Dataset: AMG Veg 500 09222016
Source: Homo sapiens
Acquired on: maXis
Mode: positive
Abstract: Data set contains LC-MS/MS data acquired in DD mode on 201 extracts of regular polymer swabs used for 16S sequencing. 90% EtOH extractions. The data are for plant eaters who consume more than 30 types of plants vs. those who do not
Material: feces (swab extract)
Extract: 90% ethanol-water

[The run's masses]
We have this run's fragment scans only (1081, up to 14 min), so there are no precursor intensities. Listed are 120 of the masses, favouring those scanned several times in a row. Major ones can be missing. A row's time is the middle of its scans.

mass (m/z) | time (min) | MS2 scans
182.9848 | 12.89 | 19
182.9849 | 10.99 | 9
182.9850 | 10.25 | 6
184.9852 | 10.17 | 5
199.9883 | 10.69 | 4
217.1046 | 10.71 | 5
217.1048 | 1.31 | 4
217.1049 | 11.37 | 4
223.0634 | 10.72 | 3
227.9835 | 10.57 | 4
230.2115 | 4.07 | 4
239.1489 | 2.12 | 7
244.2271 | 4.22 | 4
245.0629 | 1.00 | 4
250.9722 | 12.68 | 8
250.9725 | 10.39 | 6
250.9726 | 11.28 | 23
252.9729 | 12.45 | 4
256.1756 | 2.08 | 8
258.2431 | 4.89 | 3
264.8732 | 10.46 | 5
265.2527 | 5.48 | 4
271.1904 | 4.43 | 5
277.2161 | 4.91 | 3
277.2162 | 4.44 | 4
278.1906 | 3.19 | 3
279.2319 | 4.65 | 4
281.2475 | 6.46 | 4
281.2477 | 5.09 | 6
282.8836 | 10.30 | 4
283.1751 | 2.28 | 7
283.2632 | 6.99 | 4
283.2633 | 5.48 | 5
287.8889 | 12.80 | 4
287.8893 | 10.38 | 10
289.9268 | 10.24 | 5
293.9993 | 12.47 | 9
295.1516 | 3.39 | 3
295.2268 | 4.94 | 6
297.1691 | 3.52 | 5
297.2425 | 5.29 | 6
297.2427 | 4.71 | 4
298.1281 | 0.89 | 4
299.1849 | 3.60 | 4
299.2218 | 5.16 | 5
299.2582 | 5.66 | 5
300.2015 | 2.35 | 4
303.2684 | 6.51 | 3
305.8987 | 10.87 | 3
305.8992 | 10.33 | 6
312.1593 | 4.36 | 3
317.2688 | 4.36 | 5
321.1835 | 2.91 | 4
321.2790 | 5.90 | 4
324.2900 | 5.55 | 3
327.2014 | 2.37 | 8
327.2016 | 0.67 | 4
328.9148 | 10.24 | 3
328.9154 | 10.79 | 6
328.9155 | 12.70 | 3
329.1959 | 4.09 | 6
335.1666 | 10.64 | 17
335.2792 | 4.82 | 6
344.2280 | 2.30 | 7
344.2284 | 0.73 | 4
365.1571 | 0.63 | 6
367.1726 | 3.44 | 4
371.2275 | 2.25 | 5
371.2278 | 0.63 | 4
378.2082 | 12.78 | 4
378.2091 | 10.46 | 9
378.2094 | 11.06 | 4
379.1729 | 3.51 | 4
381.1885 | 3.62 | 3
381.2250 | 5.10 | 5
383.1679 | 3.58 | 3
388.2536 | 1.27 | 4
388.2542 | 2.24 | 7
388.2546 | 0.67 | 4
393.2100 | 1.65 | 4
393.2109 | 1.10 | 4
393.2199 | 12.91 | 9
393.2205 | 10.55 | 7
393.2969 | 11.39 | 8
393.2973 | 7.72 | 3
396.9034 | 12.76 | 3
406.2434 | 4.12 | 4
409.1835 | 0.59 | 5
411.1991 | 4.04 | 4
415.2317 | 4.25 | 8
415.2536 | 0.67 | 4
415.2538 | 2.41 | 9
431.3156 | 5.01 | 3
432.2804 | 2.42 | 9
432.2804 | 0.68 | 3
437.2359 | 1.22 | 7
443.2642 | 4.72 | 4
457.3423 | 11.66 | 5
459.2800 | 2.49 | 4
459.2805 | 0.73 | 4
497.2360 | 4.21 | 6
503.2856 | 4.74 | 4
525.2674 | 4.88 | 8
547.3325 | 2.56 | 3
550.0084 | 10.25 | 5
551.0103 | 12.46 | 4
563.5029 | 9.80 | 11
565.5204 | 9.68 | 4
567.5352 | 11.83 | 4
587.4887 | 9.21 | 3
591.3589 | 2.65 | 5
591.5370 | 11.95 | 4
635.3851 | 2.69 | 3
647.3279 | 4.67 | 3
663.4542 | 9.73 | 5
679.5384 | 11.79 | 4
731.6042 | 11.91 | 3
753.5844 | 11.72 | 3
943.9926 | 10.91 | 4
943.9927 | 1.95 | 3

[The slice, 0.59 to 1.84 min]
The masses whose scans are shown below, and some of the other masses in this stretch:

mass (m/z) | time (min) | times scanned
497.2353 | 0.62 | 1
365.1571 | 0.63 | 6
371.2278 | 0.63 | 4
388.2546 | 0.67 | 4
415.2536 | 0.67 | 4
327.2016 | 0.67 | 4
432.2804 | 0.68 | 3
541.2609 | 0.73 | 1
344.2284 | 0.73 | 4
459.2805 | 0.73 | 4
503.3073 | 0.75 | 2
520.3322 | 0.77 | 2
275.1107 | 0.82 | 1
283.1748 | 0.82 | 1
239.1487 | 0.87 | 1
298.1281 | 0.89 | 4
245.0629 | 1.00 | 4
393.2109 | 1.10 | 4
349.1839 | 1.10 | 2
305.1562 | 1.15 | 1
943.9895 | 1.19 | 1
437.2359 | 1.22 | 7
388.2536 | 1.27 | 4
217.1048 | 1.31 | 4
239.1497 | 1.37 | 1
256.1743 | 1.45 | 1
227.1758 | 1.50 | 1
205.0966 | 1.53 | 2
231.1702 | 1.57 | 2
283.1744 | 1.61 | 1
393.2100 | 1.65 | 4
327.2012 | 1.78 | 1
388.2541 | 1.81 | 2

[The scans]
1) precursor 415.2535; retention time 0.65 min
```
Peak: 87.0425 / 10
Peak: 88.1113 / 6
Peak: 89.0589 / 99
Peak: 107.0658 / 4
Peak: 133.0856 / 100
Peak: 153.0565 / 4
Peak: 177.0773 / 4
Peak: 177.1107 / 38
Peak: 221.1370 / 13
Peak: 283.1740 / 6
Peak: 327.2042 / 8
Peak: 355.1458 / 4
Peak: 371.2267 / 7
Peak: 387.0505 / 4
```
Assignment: Ion C18H39O10+, likely [M+H]+ of C18H38O10; structure open.

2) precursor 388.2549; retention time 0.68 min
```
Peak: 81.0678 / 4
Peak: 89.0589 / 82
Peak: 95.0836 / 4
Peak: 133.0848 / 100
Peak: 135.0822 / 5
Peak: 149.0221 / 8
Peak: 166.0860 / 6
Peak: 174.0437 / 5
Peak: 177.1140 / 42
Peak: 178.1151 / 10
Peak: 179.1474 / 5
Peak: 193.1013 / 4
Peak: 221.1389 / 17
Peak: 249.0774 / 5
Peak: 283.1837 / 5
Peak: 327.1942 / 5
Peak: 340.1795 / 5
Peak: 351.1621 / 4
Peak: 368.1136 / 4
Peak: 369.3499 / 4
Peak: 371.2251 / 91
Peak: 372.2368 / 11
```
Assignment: Composition C16H38NO9+; not identified further.

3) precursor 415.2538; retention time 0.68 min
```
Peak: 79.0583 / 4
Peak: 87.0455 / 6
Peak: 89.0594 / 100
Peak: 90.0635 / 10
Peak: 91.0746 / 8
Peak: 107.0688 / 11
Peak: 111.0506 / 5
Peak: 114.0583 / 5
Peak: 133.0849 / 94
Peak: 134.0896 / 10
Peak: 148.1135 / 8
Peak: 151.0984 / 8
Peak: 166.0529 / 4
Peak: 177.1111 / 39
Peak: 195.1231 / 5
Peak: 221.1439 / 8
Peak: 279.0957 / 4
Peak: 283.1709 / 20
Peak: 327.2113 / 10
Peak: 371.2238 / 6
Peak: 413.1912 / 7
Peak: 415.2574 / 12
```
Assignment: [M+H]+ of C18H38O10, probably Nonaethylene glycol, OCCOCCOCCOCCOCCOCCOCCOCCOCCO. A better scan would help confirm this.
Ranked candidates for C18H38O10 [M+H]+:
Nonaethylene glycol, OCCOCCOCCOCCOCCOCCOCCOCCOCCO: 77%
OCCOCCOCCOCC(COCCO)COCCOCCOCCO: 3%
something else: 20%

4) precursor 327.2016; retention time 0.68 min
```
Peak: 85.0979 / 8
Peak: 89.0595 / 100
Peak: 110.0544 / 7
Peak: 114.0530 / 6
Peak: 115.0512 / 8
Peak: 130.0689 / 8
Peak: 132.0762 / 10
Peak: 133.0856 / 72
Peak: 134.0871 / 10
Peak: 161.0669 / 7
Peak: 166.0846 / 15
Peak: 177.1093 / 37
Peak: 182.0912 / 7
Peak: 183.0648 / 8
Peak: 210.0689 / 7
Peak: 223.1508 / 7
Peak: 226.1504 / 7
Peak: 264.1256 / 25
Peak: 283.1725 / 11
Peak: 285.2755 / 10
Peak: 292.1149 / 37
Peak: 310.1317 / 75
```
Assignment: Tentative composition C14H31O8+. A better scan would help confirm this.

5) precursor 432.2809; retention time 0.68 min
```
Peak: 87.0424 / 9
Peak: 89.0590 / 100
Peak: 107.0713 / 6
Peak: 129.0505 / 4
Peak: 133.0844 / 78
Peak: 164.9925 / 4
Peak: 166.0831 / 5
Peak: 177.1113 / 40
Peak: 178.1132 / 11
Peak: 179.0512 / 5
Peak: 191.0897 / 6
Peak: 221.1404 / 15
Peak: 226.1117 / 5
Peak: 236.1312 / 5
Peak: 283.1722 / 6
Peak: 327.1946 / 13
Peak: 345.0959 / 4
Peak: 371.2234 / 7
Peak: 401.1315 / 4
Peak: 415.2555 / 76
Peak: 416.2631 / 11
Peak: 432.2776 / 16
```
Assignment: Comes out with scan 3, and together they fit one molecule, C18H38O10, as [M+H]+ there and [M+NH4]+ here. The ion is then C18H42NO10+.

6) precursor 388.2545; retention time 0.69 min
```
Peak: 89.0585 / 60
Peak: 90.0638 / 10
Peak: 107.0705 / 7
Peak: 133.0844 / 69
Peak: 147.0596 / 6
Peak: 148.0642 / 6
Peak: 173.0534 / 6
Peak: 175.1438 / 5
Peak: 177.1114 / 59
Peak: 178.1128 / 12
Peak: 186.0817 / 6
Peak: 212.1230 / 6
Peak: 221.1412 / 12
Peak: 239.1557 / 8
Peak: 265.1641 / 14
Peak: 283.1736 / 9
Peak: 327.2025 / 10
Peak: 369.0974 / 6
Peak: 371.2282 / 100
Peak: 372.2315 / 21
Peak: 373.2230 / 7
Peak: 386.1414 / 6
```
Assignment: Tentative composition C16H38NO9+. A better scan would help confirm this.

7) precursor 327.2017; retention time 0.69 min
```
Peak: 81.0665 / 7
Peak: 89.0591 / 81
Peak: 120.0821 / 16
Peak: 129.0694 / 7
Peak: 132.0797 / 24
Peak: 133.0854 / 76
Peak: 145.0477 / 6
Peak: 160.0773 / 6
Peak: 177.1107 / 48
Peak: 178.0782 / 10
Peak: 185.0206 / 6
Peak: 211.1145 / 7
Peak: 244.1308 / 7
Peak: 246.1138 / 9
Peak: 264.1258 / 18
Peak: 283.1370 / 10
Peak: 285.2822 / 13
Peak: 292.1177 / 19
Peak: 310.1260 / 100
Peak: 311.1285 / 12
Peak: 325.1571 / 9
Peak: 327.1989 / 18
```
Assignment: Small ions: 133.0854 C6H13O3+, 89.0591 C4H9O2+. No formula scored well. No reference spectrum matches.

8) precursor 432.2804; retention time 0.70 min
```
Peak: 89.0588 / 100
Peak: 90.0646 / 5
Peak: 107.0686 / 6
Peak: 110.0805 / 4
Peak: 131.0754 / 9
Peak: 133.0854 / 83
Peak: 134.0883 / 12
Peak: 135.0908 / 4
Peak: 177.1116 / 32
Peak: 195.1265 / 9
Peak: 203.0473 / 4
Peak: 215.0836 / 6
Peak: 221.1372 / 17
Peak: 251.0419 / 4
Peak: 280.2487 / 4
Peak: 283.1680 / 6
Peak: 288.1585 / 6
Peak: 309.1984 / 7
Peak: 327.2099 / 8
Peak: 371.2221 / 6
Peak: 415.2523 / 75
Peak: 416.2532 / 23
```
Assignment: Elutes with scan 3, and the two masses fit one molecule, C18H38O10, as [M+H]+ there and [M+NH4]+ here. Mass differences fit NH3 to 415.2523. [M+NH4]+ of C18H38O10, probably Nonaethylene glycol, OCCOCCOCCOCCOCCOCCOCCOCCOCCO.
Ranked candidates for C18H38O10 [M+NH4]+:
Nonaethylene glycol, OCCOCCOCCOCCOCCOCCOCCOCCOCCO: 82%
something else: 18%

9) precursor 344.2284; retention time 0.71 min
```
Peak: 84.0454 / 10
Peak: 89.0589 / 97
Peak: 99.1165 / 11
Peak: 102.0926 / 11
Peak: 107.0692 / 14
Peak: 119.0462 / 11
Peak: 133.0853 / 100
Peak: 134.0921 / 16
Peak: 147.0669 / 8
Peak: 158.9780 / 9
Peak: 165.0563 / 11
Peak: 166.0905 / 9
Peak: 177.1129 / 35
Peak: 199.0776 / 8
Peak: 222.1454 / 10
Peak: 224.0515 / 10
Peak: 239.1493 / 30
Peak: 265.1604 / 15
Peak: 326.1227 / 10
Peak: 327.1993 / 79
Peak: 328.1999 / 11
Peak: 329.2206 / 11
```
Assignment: [M+NH4]+ of C14H30O8, probably heptaethylene glycol, OCCOCCOCCOCCOCCOCCOCCO. A better scan would help confirm this.
Ranked candidates for C14H30O8 [M+NH4]+:
heptaethylene glycol, OCCOCCOCCOCCOCCOCCOCCO: 78%
something else: 22%

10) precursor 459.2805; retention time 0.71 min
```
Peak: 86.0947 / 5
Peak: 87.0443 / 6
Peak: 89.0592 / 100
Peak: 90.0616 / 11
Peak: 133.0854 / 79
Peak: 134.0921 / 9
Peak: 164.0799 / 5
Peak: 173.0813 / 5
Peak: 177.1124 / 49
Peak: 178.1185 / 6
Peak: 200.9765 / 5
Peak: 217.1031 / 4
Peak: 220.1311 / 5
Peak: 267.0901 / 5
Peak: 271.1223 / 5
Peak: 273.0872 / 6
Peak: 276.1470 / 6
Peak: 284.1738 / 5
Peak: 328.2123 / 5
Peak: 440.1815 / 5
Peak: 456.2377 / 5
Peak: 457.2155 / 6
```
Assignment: [M+H]+ of C20H42O11, probably decaethylene glycol, OCCOCCOCCOCCOCCOCCOCCOCCOCCOCCO. A better scan would help confirm this.
Ranked candidates for C20H42O11 [M+H]+:
decaethylene glycol, OCCOCCOCCOCCOCCOCCOCCOCCOCCOCCO: 75%
something else: 25%

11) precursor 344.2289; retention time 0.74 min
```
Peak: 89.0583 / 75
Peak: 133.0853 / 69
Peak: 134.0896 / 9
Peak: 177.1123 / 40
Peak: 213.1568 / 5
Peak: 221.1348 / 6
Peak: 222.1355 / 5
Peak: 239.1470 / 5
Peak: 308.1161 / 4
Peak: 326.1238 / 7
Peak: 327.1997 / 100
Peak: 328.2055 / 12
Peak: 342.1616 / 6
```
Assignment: C14H30O8, seen as [M+NH4]+; assigned to heptaethylene glycol, OCCOCCOCCOCCOCCOCCOCCO. A better scan would help confirm this.
Ranked candidates for C14H30O8 [M+NH4]+:
heptaethylene glycol, OCCOCCOCCOCCOCCOCCOCCO: 93%
something else: 7%

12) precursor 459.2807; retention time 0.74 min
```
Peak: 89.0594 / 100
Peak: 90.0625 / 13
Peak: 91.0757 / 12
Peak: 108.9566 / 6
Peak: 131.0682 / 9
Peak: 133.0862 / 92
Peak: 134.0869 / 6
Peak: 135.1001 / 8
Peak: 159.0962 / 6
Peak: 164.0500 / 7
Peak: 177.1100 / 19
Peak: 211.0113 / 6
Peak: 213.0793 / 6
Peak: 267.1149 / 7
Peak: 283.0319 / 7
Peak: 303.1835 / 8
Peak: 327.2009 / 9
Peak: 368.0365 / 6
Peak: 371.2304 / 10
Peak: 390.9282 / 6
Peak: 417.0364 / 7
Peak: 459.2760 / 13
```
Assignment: [M+H]+ of C20H42O11; best candidate, uncertain: decaethylene glycol, OCCOCCOCCOCCOCCOCCOCCOCCOCCOCCO. Class: Organooxygen compounds.
Ranked candidates for C20H42O11 [M+H]+:
decaethylene glycol, OCCOCCOCCOCCOCCOCCOCCOCCOCCOCCO: 51%
something else: 49%

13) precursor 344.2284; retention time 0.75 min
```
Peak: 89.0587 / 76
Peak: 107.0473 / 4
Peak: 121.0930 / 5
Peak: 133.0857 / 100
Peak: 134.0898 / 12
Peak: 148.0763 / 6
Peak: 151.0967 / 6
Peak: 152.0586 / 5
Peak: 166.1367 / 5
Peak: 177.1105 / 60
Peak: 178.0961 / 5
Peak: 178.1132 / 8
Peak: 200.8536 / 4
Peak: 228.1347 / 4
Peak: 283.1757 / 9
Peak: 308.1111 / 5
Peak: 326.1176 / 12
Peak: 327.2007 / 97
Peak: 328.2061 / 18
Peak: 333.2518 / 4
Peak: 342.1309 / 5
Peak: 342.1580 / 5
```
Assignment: Mass differences fit NH3 to 327.2007. C14H30O8, seen as [M+NH4]+; assigned to heptaethylene glycol, OCCOCCOCCOCCOCCOCCOCCO. A better scan would help confirm this.
Ranked candidates for C14H30O8 [M+NH4]+:
heptaethylene glycol, OCCOCCOCCOCCOCCOCCOCCO: 93%
something else: 7%

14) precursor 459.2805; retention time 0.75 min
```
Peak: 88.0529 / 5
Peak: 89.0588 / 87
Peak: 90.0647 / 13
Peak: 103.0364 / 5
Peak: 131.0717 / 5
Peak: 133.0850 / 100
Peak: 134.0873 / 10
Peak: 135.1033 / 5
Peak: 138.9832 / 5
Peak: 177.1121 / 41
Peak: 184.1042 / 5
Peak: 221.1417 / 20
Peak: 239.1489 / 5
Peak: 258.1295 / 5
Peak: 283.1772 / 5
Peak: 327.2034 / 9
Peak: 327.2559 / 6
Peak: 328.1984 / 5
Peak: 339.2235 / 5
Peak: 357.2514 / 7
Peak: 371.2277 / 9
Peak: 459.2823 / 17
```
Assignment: [M+H]+ of C20H42O11, probably decaethylene glycol, OCCOCCOCCOCCOCCOCCOCCOCCOCCOCCO. A better scan would help confirm this.
Ranked candidates for C20H42O11 [M+H]+:
decaethylene glycol, OCCOCCOCCOCCOCCOCCOCCOCCOCCOCCO: 79%
something else: 21%

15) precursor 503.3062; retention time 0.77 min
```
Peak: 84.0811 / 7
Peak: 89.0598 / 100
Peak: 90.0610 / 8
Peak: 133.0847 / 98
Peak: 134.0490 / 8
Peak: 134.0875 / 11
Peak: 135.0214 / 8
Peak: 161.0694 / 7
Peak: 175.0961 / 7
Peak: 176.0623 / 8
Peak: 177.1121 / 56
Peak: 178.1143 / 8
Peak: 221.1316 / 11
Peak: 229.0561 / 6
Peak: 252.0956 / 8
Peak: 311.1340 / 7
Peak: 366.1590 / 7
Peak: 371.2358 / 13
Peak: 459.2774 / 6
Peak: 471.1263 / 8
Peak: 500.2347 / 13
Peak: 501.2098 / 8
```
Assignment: [M+H]+ of C22H46O12, probably undecaethylene glycol, OCCOCCOCCOCCOCCOCCOCCOCCOCCOCCOCCO.
Ranked candidates for C22H46O12 [M+H]+:
undecaethylene glycol, OCCOCCOCCOCCOCCOCCOCCOCCOCCOCCOCCO: 83%
something else: 17%

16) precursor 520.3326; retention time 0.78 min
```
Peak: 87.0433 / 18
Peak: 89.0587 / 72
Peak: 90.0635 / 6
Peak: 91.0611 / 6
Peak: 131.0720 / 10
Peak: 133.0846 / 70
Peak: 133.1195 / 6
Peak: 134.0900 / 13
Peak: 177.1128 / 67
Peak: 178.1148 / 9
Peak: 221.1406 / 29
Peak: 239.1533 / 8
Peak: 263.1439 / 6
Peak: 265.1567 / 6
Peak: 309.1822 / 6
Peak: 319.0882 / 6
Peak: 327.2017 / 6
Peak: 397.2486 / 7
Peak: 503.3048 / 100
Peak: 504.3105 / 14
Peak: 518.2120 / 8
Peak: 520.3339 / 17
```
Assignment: Elutes with scan 15, and the two masses fit one molecule, C22H46O12, as [M+H]+ there and [M+NH4]+ here. The ion is then C22H50NO12+.

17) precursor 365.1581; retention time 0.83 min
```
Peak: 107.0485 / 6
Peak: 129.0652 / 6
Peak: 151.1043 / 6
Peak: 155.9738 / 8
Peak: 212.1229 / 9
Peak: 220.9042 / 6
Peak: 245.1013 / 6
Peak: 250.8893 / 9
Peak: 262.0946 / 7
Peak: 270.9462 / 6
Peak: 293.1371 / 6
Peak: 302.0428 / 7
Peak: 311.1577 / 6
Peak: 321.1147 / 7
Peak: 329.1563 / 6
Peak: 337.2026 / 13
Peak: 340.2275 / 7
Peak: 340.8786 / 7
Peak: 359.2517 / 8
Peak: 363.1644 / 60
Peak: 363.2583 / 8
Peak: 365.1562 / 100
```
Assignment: Small ions: 129.0652 C5H9N2O2+, 107.0485 C7H7O+. No formula scored well. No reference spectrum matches.

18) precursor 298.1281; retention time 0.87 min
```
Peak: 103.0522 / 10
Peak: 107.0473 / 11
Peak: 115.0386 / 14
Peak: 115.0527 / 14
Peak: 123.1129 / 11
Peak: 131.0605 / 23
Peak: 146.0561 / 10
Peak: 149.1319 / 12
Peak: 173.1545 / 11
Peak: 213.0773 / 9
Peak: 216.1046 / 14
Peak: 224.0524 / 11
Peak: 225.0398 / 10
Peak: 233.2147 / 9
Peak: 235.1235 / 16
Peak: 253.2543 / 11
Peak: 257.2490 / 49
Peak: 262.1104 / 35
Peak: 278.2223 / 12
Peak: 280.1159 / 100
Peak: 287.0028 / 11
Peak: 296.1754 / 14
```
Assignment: Mass differences fit H2O to 280.1159. Small ions: 115.0386 C5H7O3+. No formula scored well. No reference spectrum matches.

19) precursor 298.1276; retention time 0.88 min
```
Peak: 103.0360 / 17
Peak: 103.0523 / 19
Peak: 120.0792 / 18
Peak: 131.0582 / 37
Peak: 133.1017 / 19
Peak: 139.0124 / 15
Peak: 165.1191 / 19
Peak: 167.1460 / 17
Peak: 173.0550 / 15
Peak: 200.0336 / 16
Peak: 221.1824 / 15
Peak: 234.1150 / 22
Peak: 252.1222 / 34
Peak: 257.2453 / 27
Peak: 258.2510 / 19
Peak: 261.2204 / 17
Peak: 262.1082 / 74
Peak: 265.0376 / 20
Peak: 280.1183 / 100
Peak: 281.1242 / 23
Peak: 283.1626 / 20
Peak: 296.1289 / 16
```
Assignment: Mass differences fit CH2O2 to 252.1222. No formula scored well. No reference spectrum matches.

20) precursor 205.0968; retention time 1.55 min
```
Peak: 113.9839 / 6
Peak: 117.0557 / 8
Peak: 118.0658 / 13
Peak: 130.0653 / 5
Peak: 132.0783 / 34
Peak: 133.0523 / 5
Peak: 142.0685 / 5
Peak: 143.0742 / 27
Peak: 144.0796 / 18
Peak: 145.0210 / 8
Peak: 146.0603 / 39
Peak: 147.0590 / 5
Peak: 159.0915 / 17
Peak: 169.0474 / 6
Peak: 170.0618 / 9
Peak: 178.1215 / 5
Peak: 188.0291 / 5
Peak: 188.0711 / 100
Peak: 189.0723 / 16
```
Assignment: Mass differences fit CH2O2 to 159.0915. Tentative composition C11H13N2O2+. This spectrum alone may not be enough to confirm it.

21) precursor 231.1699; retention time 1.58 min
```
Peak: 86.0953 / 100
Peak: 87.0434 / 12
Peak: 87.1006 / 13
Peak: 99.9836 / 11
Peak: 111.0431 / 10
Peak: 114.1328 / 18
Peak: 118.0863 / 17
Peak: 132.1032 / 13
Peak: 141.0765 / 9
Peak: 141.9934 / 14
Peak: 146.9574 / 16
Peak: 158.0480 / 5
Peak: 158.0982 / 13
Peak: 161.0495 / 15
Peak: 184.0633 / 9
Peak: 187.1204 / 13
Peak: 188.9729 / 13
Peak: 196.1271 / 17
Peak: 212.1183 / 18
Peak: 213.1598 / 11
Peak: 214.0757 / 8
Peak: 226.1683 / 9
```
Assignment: Ion C11H23N2O3+, likely [M+H]+ of C11H22N2O3; structure open. A better scan would help confirm this.

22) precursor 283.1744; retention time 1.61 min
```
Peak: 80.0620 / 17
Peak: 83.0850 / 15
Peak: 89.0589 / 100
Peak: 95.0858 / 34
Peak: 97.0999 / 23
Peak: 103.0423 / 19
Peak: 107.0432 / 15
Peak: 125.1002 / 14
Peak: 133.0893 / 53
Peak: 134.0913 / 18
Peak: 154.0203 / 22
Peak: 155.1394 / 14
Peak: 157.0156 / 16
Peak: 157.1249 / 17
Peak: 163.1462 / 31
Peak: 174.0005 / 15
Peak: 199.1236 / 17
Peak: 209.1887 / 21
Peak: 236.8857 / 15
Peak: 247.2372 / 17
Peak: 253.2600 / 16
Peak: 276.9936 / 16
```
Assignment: Tentative composition C12H27O7+. A better scan would help confirm this. Some main peaks are unassigned, so the spectrum may be mixed.

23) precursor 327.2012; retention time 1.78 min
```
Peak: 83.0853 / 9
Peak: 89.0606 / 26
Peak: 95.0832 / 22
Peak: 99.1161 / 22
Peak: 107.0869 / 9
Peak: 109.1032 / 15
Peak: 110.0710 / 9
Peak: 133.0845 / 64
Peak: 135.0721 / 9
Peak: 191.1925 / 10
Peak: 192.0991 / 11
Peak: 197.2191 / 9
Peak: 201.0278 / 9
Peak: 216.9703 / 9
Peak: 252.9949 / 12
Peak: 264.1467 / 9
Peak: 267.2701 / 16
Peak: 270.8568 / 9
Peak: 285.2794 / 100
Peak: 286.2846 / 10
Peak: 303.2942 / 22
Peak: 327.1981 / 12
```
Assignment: Tentative composition C14H31O8+. Some main peaks are unassigned, so the spectrum may be mixed.

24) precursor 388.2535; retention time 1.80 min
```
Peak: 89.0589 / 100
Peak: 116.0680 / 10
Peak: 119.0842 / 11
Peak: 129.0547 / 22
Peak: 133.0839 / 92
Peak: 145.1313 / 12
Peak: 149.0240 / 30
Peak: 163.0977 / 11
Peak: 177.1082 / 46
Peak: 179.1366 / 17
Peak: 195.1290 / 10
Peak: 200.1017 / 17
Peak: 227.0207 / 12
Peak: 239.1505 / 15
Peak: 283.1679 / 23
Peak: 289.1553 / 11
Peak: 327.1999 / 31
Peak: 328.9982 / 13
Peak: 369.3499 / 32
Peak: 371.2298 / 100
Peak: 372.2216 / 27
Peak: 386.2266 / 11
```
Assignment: Tentative composition C16H38NO9+. A better scan would help confirm this.

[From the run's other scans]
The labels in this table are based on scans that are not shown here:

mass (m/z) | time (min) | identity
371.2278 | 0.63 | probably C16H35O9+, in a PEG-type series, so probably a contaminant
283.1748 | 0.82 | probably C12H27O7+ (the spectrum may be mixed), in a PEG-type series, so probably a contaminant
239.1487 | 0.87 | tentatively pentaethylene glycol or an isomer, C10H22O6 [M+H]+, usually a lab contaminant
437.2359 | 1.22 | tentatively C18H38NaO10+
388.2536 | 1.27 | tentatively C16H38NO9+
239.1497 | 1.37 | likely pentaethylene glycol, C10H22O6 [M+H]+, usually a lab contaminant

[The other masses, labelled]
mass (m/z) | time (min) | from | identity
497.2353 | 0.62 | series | likely a PEG-type polymer or detergent, in a series with steps of C2H4O
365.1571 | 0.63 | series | likely a PEG-type polymer or detergent, in a series with steps of C2H4O
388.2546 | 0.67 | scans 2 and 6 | C16H38NO9+
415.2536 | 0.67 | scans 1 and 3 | likely Nonaethylene glycol, C18H38O10 [M+H]+, usually a lab contaminant
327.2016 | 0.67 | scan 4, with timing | probably [M+H]+ of the molecule that gives 344.2284 (likely heptaethylene glycol), usually a lab contaminant
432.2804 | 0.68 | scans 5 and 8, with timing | probably [M+NH4]+ of the molecule that gives 415.2536 (likely Nonaethylene glycol), usually a lab contaminant
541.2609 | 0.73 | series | likely a PEG-type polymer or detergent, in a series with steps of C2H4O
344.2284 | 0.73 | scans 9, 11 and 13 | likely heptaethylene glycol, C14H30O8 [M+NH4]+, usually a lab contaminant
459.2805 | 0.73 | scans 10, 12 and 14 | likely decaethylene glycol, C20H42O11 [M+H]+, usually a lab contaminant
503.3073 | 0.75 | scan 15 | likely undecaethylene glycol, C22H46O12 [M+H]+, usually a lab contaminant
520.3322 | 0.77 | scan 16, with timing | probably [M+NH4]+ of the molecule that gives 503.3073 (likely undecaethylene glycol), usually a lab contaminant
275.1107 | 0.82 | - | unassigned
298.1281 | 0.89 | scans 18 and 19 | unassigned
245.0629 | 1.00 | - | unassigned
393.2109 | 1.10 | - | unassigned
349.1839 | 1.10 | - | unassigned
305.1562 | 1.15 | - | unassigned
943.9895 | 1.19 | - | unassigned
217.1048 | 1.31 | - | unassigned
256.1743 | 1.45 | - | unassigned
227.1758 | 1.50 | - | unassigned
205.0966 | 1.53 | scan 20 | tentatively C11H13N2O2+
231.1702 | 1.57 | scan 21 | probably C11H22N2O3 [M+H]+
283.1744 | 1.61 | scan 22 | tentatively C12H27O7+ (the spectrum may be mixed)
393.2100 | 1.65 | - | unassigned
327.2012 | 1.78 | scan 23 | tentatively C14H31O8+ (the spectrum may be mixed)
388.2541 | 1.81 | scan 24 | tentatively C16H38NO9+, in a PEG-type series, so probably a contaminant

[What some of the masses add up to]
- At 0.67 min, 2 masses probably come from one molecule, likely Nonaethylene glycol (C18H38O10), usually a lab contaminant: 415.2536 [M+H]+ and 432.2804 [M+NH4]+.
- At 0.73 min, 2 masses probably come from one molecule, likely heptaethylene glycol (C14H30O8), usually a lab contaminant: 344.2284 [M+NH4]+ and 327.2016 [M+H]+.
- At 0.75 min, 2 masses probably come from one molecule, likely undecaethylene glycol (C22H46O12), usually a lab contaminant: 503.3073 [M+H]+ and 520.3322 [M+NH4]+.